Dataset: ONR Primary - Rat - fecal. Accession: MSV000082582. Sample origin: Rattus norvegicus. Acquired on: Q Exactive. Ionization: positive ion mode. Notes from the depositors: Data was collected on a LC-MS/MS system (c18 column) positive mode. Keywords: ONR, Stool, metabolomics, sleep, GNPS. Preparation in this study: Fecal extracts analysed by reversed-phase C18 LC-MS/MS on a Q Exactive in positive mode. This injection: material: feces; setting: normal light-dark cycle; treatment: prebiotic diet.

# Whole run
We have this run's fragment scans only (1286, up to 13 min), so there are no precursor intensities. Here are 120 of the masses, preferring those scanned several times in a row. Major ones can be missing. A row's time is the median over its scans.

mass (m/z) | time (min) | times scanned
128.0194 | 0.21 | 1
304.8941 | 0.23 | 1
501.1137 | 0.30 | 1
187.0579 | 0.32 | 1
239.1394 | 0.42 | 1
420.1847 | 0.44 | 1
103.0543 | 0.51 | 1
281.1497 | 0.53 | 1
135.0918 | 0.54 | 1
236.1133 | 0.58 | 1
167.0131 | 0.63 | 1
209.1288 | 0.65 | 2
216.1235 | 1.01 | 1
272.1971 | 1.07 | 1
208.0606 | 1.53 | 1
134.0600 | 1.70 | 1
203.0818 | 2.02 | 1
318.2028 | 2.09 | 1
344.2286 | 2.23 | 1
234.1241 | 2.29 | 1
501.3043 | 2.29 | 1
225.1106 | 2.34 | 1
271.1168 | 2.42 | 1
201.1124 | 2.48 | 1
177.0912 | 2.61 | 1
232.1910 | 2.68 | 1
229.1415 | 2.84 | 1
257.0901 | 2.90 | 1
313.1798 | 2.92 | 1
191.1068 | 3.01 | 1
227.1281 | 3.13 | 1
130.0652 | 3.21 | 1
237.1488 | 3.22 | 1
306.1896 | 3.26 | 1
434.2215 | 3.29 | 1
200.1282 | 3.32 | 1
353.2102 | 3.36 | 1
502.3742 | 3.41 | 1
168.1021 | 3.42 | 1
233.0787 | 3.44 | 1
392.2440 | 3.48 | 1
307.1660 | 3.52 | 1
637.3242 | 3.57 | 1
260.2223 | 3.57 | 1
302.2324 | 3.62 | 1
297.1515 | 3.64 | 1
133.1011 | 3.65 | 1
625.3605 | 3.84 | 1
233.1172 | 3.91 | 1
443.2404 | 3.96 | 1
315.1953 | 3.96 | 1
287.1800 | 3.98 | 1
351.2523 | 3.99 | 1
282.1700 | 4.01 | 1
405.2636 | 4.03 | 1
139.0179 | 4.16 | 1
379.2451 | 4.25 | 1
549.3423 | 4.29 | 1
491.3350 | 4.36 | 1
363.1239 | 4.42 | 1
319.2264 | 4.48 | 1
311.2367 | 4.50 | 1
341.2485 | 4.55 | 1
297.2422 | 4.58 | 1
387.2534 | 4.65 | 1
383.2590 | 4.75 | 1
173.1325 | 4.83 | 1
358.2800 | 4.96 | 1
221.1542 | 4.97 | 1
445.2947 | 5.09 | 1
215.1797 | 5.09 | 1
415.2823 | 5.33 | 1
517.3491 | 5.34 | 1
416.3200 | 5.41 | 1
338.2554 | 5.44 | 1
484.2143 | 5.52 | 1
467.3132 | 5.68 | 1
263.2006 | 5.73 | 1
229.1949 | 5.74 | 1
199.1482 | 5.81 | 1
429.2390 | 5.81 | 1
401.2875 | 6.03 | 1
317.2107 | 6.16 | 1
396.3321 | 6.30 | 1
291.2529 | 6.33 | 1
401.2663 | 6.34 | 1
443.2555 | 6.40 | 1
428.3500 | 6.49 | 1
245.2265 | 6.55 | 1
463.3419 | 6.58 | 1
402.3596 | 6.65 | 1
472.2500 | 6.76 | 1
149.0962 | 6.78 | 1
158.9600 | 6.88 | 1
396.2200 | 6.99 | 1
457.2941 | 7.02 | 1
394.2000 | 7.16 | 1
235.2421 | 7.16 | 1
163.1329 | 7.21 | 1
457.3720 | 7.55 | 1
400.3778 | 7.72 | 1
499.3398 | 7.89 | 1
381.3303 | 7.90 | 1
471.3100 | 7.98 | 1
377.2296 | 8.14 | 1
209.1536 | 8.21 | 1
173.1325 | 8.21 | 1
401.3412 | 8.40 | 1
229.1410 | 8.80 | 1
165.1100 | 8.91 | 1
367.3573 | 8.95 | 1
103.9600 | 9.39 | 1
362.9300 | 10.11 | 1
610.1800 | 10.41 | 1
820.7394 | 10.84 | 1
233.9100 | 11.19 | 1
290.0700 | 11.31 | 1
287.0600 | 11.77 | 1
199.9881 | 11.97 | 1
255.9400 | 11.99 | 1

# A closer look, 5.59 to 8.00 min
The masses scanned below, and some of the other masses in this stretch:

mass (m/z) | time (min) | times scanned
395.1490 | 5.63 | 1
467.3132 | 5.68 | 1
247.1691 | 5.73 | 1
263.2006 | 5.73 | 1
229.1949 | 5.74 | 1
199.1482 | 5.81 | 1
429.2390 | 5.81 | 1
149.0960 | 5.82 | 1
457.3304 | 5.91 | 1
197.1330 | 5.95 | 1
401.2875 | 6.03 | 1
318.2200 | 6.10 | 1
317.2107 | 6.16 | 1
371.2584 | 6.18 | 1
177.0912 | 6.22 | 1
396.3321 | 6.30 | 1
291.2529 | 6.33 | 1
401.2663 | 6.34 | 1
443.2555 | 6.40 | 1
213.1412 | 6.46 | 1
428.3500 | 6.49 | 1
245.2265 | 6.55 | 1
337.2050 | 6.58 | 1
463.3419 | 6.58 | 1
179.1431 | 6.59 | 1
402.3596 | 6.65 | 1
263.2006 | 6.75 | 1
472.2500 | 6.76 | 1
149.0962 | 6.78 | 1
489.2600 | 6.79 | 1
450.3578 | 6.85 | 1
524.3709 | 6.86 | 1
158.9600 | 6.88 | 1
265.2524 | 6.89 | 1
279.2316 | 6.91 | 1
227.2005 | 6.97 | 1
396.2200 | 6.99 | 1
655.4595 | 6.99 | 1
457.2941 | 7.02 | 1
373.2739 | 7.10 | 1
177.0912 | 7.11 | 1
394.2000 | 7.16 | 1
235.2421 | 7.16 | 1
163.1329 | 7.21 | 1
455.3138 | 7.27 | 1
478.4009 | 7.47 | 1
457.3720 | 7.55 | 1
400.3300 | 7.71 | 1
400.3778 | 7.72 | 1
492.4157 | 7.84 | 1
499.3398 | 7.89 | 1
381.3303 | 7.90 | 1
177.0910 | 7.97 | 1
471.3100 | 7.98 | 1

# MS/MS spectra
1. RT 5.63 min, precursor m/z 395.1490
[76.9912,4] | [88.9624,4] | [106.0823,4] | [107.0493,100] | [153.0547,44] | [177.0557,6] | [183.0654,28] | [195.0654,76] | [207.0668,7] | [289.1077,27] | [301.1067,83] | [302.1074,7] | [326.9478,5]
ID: Ion formula C23H23O6+; adduct and structure open. Confidence 1.00.
Peaks:
- m/z 107.0493 C7H7O+
- m/z 153.0547 C8H9O3+
- m/z 177.0557 C10H9O3+
- m/z 183.0654 C9H11O4+
- m/z 195.0654 C10H11O4+
- m/z 289.1077 C16H17O5+
- m/z 301.1067 C17H17O5+ loss of C6H6O

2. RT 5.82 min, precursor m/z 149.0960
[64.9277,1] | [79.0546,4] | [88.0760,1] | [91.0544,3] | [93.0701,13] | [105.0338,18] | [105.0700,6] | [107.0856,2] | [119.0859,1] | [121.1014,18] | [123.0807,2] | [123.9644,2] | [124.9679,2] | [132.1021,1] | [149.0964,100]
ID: Ion formula C10H13O+; adduct and structure open. Confidence 1.00.
Peaks:
- m/z 79.0546 C6H7+ loss of C4H6O
- m/z 91.0544 C7H7+ loss of C3H6O
- m/z 93.0701 C7H9+ loss of C3H4O
- m/z 105.0338 C7H5O+ loss of C3H8
- m/z 105.0700 C8H9+ loss of C2H4O
- m/z 107.0856 C8H11+ loss of C2H2O
- m/z 121.1014 C9H13+ loss of CO
- m/z 123.0807 C8H11O+ loss of C2H2
- m/z 149.0964 precursor

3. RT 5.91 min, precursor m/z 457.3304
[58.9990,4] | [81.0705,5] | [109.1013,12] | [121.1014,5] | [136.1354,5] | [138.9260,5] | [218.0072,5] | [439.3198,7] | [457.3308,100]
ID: Ion formula C29H45O4+; adduct and structure open. Confidence 0.93.
Possible structures for C29H46O5 [M+H-H2O]+ (probability):
- 16-Desacetylfusidic acid, CC(C)=CCCC(C(=O)O)=C1C(O)CC2(C)C1CC(O)C1C3(C)CCC(O)C(C)C3CCC12C 0.11
- none of these 0.89
Peaks:
- m/z 81.0705 C6H9+
- m/z 109.1013 C8H13+
- m/z 121.1014 C9H13+
- m/z 439.3198 C29H43O3+ loss of H2O
- m/z 457.3308 precursor

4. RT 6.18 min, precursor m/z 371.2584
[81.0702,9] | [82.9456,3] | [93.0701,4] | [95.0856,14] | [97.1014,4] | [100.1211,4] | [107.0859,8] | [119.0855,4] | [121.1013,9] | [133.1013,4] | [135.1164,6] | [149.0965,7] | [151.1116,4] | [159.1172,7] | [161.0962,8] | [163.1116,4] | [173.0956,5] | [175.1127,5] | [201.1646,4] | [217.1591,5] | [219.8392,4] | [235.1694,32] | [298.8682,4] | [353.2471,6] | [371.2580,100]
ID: Ion formula C24H35O3+; adduct and structure open. Confidence 1.00.
Peaks:
- m/z 81.0702 C6H9+
- m/z 93.0701 C7H9+
- m/z 95.0856 C7H11+
- m/z 97.1014 C7H13+
- m/z 107.0859 C8H11+
- m/z 119.0855 C9H11+
- m/z 121.1013 C9H13+
- m/z 133.1013 C10H13+
- m/z 135.1164 C10H15+
- m/z 149.0965 C10H13O+
- m/z 151.1116 C10H15O+
- m/z 159.1172 C12H15+
- m/z 161.0962 C11H13O+
- m/z 163.1116 C11H15O+
- m/z 173.0956 C12H13O+
- m/z 175.1127 C12H15O+
- m/z 201.1646 C15H21+
- m/z 217.1591 C15H21O+
- m/z 235.1694 C15H23O2+
- m/z 353.2471 C24H33O2+ loss of H2O
- m/z 371.2580 precursor

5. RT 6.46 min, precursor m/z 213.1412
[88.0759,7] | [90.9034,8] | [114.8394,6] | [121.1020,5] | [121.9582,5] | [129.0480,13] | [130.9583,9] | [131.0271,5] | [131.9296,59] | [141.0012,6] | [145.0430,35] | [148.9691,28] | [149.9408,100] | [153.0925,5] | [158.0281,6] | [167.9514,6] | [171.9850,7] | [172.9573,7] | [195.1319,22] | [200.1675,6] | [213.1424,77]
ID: Precursor loses H2O to 195.1319. Formula: undetermined. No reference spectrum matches.

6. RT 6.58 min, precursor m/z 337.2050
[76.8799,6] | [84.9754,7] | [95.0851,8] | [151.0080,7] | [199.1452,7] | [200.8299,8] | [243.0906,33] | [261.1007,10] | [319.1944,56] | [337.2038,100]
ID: Precursor loses H2O to 319.1944. Low-mass fragments fit 95.0851 C7H11+. Formula: undetermined. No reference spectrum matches.

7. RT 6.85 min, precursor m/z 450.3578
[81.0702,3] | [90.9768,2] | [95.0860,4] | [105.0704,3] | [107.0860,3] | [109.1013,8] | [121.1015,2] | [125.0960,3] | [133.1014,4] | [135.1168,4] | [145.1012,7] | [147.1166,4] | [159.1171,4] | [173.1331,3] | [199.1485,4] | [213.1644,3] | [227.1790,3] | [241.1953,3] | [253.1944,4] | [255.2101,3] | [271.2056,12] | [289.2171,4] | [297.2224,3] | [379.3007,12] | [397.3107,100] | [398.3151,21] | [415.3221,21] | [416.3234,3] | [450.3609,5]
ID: Likely formula C27H44O4 ([M+NH4]+, ion C27H48NO4+). Confidence 0.96. Class: Steroids and steroid derivatives.
Possible structures for C27H44O4 [M+NH4]+ (probability):
- 3beta,7alpha-Dihydroxy-5-cholestenoate, CC(CCCC(C)C1CCC2C3C(O)C=C4CC(O)CCC4(C)C3CCC12C)C(=O)O 0.24
- CC12CCC3C(C(CCCCCCCC(=O)O)CC4CC(=O)CCC43C)C1CCC2O 0.05
- none of these 0.71
Peaks:
- m/z 95.0860 C7H11+
- m/z 109.1013 C8H13+
- m/z 145.1012 C11H13+
- m/z 147.1166 C11H15+
- m/z 159.1171 C12H15+
- m/z 379.3007 C27H39O+
- m/z 397.3107 C27H41O2+ loss of 2 H2O + NH3
- m/z 415.3221 C27H43O3+ loss of H2O + NH3
- m/z 450.3609 precursor

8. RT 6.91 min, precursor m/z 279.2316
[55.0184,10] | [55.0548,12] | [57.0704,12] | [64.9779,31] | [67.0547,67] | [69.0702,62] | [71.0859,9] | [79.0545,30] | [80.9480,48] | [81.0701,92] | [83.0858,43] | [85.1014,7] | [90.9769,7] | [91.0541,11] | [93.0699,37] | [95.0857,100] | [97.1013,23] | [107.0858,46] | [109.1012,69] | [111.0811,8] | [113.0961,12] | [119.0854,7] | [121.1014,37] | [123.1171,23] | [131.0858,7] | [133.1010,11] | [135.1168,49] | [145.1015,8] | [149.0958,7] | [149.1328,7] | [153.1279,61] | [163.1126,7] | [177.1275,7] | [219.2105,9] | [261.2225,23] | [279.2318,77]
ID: Ion formula C18H31O2+; adduct and structure open. Possibly formed in the source. Confidence 1.00.
Peaks:
- m/z 55.0184 C3H3O+
- m/z 55.0548 C4H7+
- m/z 57.0704 C4H9+
- m/z 67.0547 C5H7+
- m/z 69.0702 C5H9+
- m/z 71.0859 C5H11+
- m/z 79.0545 C6H7+
- m/z 81.0701 C6H9+
- m/z 83.0858 C6H11+
- m/z 85.1014 C6H13+
- m/z 91.0541 C7H7+
- m/z 93.0699 C7H9+
- m/z 95.0857 C7H11+
- m/z 97.1013 C7H13+
- m/z 107.0858 C8H11+
- m/z 109.1012 C8H13+
- m/z 111.0811 C7H11O+
- m/z 113.0961 C7H13O+
- m/z 119.0854 C9H11+
- m/z 121.1014 C9H13+
- m/z 123.1171 C9H15+
- m/z 131.0858 C10H11+
- m/z 133.1010 C10H13+
- m/z 135.1168 C10H15+
- m/z 145.1015 C11H13+
- m/z 149.0958 C10H13O+
- m/z 149.1328 C11H17+
- m/z 153.1279 C10H17O+
- m/z 163.1126 C11H15O+
- m/z 177.1275 C12H17O+
- m/z 219.2105 C16H27+ loss of C2H4O2
- m/z 261.2225 C18H29O+ loss of H2O
- m/z 279.2318 precursor

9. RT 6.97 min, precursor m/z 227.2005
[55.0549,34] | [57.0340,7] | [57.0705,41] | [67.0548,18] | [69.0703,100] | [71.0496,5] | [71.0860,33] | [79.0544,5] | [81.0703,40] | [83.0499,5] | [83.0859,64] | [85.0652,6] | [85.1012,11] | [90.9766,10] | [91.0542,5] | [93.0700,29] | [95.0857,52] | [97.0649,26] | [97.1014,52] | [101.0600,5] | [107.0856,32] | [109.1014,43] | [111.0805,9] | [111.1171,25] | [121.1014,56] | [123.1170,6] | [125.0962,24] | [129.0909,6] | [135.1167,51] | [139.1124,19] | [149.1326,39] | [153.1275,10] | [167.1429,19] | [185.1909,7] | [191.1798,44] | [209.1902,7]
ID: Likely formula C14H26O2 ([M+H]+, ion C14H27O2+). Confidence 0.95.
Peaks:
- m/z 55.0549 C4H7+
- m/z 57.0340 C3H5O+
- m/z 57.0705 C4H9+
- m/z 67.0548 C5H7+
- m/z 69.0703 C5H9+
- m/z 71.0496 C4H7O+
- m/z 71.0860 C5H11+
- m/z 79.0544 C6H7+
- m/z 81.0703 C6H9+
- m/z 83.0499 C5H7O+
- m/z 83.0859 C6H11+
- m/z 85.0652 C5H9O+
- m/z 85.1012 C6H13+
- m/z 91.0542 C7H7+
- m/z 93.0700 C7H9+
- m/z 95.0857 C7H11+
- m/z 97.0649 C6H9O+
- m/z 97.1014 C7H13+
- m/z 101.0600 C5H9O2+
- m/z 107.0856 C8H11+
- m/z 109.1014 C8H13+
- m/z 111.0805 C7H11O+
- m/z 111.1171 C8H15+
- m/z 121.1014 C9H13+
- m/z 123.1170 C9H15+
- m/z 125.0962 C8H13O+
- m/z 129.0909 C7H13O2+ loss of C7H14
- m/z 139.1124 C9H15O+ loss of C5H12O
- m/z 149.1326 C11H17+
- m/z 153.1275 C10H17O+ loss of C4H10O
- m/z 167.1429 C11H19O+ loss of C3H8O
- m/z 185.1909 C12H25O+ loss of C2H2O
- m/z 191.1798 C14H23+ loss of 2 H2O
- m/z 209.1902 C14H25O+ loss of H2O

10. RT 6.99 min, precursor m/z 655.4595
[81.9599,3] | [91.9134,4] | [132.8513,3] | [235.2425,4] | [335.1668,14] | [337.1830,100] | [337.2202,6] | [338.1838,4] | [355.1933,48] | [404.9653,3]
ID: Formula candidates: C37H67O7S+ 0.22. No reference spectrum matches.

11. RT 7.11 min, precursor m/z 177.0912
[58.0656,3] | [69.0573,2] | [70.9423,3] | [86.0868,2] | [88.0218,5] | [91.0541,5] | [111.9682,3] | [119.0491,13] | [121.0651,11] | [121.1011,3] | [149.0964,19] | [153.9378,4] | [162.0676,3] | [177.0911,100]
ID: Ion formula C11H13O2+; adduct and structure open. Confidence 1.00.
Peaks:
- m/z 91.0541 C7H7+ loss of C4H6O2
- m/z 119.0491 C8H7O+ loss of C3H6O
- m/z 121.0651 C8H9O+ loss of C3H4O
- m/z 121.1011 C9H13+ loss of C2O2
- m/z 149.0964 C10H13O+ loss of CO
- m/z 162.0676 C10H10O2+•
- m/z 177.0911 precursor

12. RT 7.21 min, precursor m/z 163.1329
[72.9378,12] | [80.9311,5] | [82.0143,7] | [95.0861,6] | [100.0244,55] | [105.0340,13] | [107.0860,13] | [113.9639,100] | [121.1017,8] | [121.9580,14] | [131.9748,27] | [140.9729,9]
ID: Formula: undetermined. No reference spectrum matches.

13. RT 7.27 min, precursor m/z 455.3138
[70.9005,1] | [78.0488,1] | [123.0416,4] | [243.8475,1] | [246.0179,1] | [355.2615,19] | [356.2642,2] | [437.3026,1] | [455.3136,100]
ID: Likely formula C27H44O4 ([M+Na]+, ion C27H44NaO4+). Confidence 0.93.
Peaks:
- m/z 123.0416 C5H8NaO2+
- m/z 355.2615 C22H36NaO2+
- m/z 437.3026 C27H42NaO3+ loss of H2O
- m/z 455.3136 precursor

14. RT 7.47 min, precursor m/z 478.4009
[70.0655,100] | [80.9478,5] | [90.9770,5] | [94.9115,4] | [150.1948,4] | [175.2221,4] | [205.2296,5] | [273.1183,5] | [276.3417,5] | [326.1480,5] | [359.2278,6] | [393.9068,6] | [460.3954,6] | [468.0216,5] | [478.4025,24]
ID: Ion formula probably C28H52N3O3+. This ion alone may not settle the call. Confidence 0.66.
Peaks:
- m/z 70.0655 C4H8N+
- m/z 478.4025 precursor

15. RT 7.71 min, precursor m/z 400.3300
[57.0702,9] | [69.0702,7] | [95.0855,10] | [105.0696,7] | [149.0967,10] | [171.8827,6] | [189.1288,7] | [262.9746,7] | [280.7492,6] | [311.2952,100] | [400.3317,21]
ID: Low-mass fragments fit 149.0967 C10H13O+, 105.0696 C8H9+, 95.0855 C7H11+, 69.0702 C5H9+, 57.0702 C4H9+. Formula: undetermined. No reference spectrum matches.

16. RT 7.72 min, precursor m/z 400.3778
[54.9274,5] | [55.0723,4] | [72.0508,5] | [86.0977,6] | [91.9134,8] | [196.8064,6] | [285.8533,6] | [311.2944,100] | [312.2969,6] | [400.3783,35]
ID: Ion formula probably C24H50NO3+. A better scan would help confirm this. Confidence 0.81.
Possible structures for C24H50NO3 [M]+ (probability):
- 2-hydroxyethyl-dimethyl-(2-octadecanoyloxyethyl)azanium, CCCCCCCCCCCCCCCCCC(=O)OCC[N+](C)(C)CCO 0.33
- none of these 0.67
Peaks:
- m/z 311.2944 C20H39O2+ loss of C4H11NO
- m/z 400.3783 precursor

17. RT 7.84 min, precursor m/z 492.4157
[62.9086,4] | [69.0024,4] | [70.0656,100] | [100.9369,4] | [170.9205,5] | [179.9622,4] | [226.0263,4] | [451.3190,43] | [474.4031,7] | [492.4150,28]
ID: Ion formula probably C29H54N3O3+. This ion alone may not settle the call. Confidence 0.54.
Peaks:
- m/z 70.0656 C4H8N+
- m/z 492.4150 precursor

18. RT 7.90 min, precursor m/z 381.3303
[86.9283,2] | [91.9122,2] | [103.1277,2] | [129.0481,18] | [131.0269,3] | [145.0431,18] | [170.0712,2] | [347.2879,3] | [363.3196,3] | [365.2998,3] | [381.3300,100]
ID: Precursor loses H2O to 363.3196. Low-mass fragments fit 170.0712 C10H8N3+. Formula: undetermined. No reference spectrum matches.

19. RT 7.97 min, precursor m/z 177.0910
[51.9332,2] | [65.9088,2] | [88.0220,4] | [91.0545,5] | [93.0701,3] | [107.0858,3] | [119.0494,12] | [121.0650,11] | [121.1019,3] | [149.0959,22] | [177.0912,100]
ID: Ion formula C11H13O2+; adduct and structure open. Confidence 1.00.
Peaks:
- m/z 91.0545 C7H7+ loss of C4H6O2
- m/z 93.0701 C7H9+ loss of C4H4O2
- m/z 107.0858 C8H11+ loss of C3H2O2
- m/z 119.0494 C8H7O+ loss of C3H6O
- m/z 121.0650 C8H9O+ loss of C3H4O
- m/z 121.1019 C9H13+ loss of C2O2
- m/z 149.0959 C10H13O+ loss of CO
- m/z 177.0912 precursor

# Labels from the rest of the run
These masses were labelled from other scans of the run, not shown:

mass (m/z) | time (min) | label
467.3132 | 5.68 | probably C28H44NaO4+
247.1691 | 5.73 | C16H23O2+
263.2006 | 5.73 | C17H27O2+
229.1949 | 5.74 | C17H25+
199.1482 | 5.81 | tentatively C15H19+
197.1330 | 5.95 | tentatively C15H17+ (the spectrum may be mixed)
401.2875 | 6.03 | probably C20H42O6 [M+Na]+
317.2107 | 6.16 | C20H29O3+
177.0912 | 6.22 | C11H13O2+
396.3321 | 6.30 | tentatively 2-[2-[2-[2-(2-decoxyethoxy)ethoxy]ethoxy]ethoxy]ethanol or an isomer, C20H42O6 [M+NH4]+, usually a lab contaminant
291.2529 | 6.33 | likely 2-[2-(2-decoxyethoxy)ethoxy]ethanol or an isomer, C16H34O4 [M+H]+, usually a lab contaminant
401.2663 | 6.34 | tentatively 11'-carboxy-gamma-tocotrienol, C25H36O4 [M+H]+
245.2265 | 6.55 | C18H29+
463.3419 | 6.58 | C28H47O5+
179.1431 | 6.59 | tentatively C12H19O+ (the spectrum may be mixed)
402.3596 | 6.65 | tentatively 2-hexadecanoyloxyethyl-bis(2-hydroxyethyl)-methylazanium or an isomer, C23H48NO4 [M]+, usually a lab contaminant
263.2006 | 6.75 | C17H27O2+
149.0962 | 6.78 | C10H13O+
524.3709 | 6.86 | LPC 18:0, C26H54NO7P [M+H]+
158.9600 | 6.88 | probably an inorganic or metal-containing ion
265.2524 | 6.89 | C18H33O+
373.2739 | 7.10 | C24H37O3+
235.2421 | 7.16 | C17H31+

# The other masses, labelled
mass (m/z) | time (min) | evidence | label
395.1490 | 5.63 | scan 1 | C23H23O6+
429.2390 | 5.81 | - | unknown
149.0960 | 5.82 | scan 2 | C10H13O+
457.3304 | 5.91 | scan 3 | C29H45O4+
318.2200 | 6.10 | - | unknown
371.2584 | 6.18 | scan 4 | C24H35O3+
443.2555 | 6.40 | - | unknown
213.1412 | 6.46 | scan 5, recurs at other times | unknown (perhaps background, or a peak's tail)
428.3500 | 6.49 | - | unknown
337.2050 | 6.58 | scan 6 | unknown
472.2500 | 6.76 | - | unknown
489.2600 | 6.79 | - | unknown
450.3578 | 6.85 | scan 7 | probably C27H44O4 [M+NH4]+
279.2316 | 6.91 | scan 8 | C18H31O2+
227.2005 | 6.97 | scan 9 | probably C14H26O2 [M+H]+
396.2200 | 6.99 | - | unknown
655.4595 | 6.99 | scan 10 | unknown
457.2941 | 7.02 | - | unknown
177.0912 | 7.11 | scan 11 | C11H13O2+
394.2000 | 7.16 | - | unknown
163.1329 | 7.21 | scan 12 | unknown
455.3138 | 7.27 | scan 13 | probably C27H44O4 [M+Na]+
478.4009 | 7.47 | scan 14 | tentatively C28H52N3O3+
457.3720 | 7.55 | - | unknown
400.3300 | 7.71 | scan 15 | unknown
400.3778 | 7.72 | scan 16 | tentatively C24H50NO3+
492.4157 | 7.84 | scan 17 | tentatively C29H54N3O3+
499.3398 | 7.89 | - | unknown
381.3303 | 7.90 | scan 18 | unknown
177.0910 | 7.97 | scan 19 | C11H13O2+
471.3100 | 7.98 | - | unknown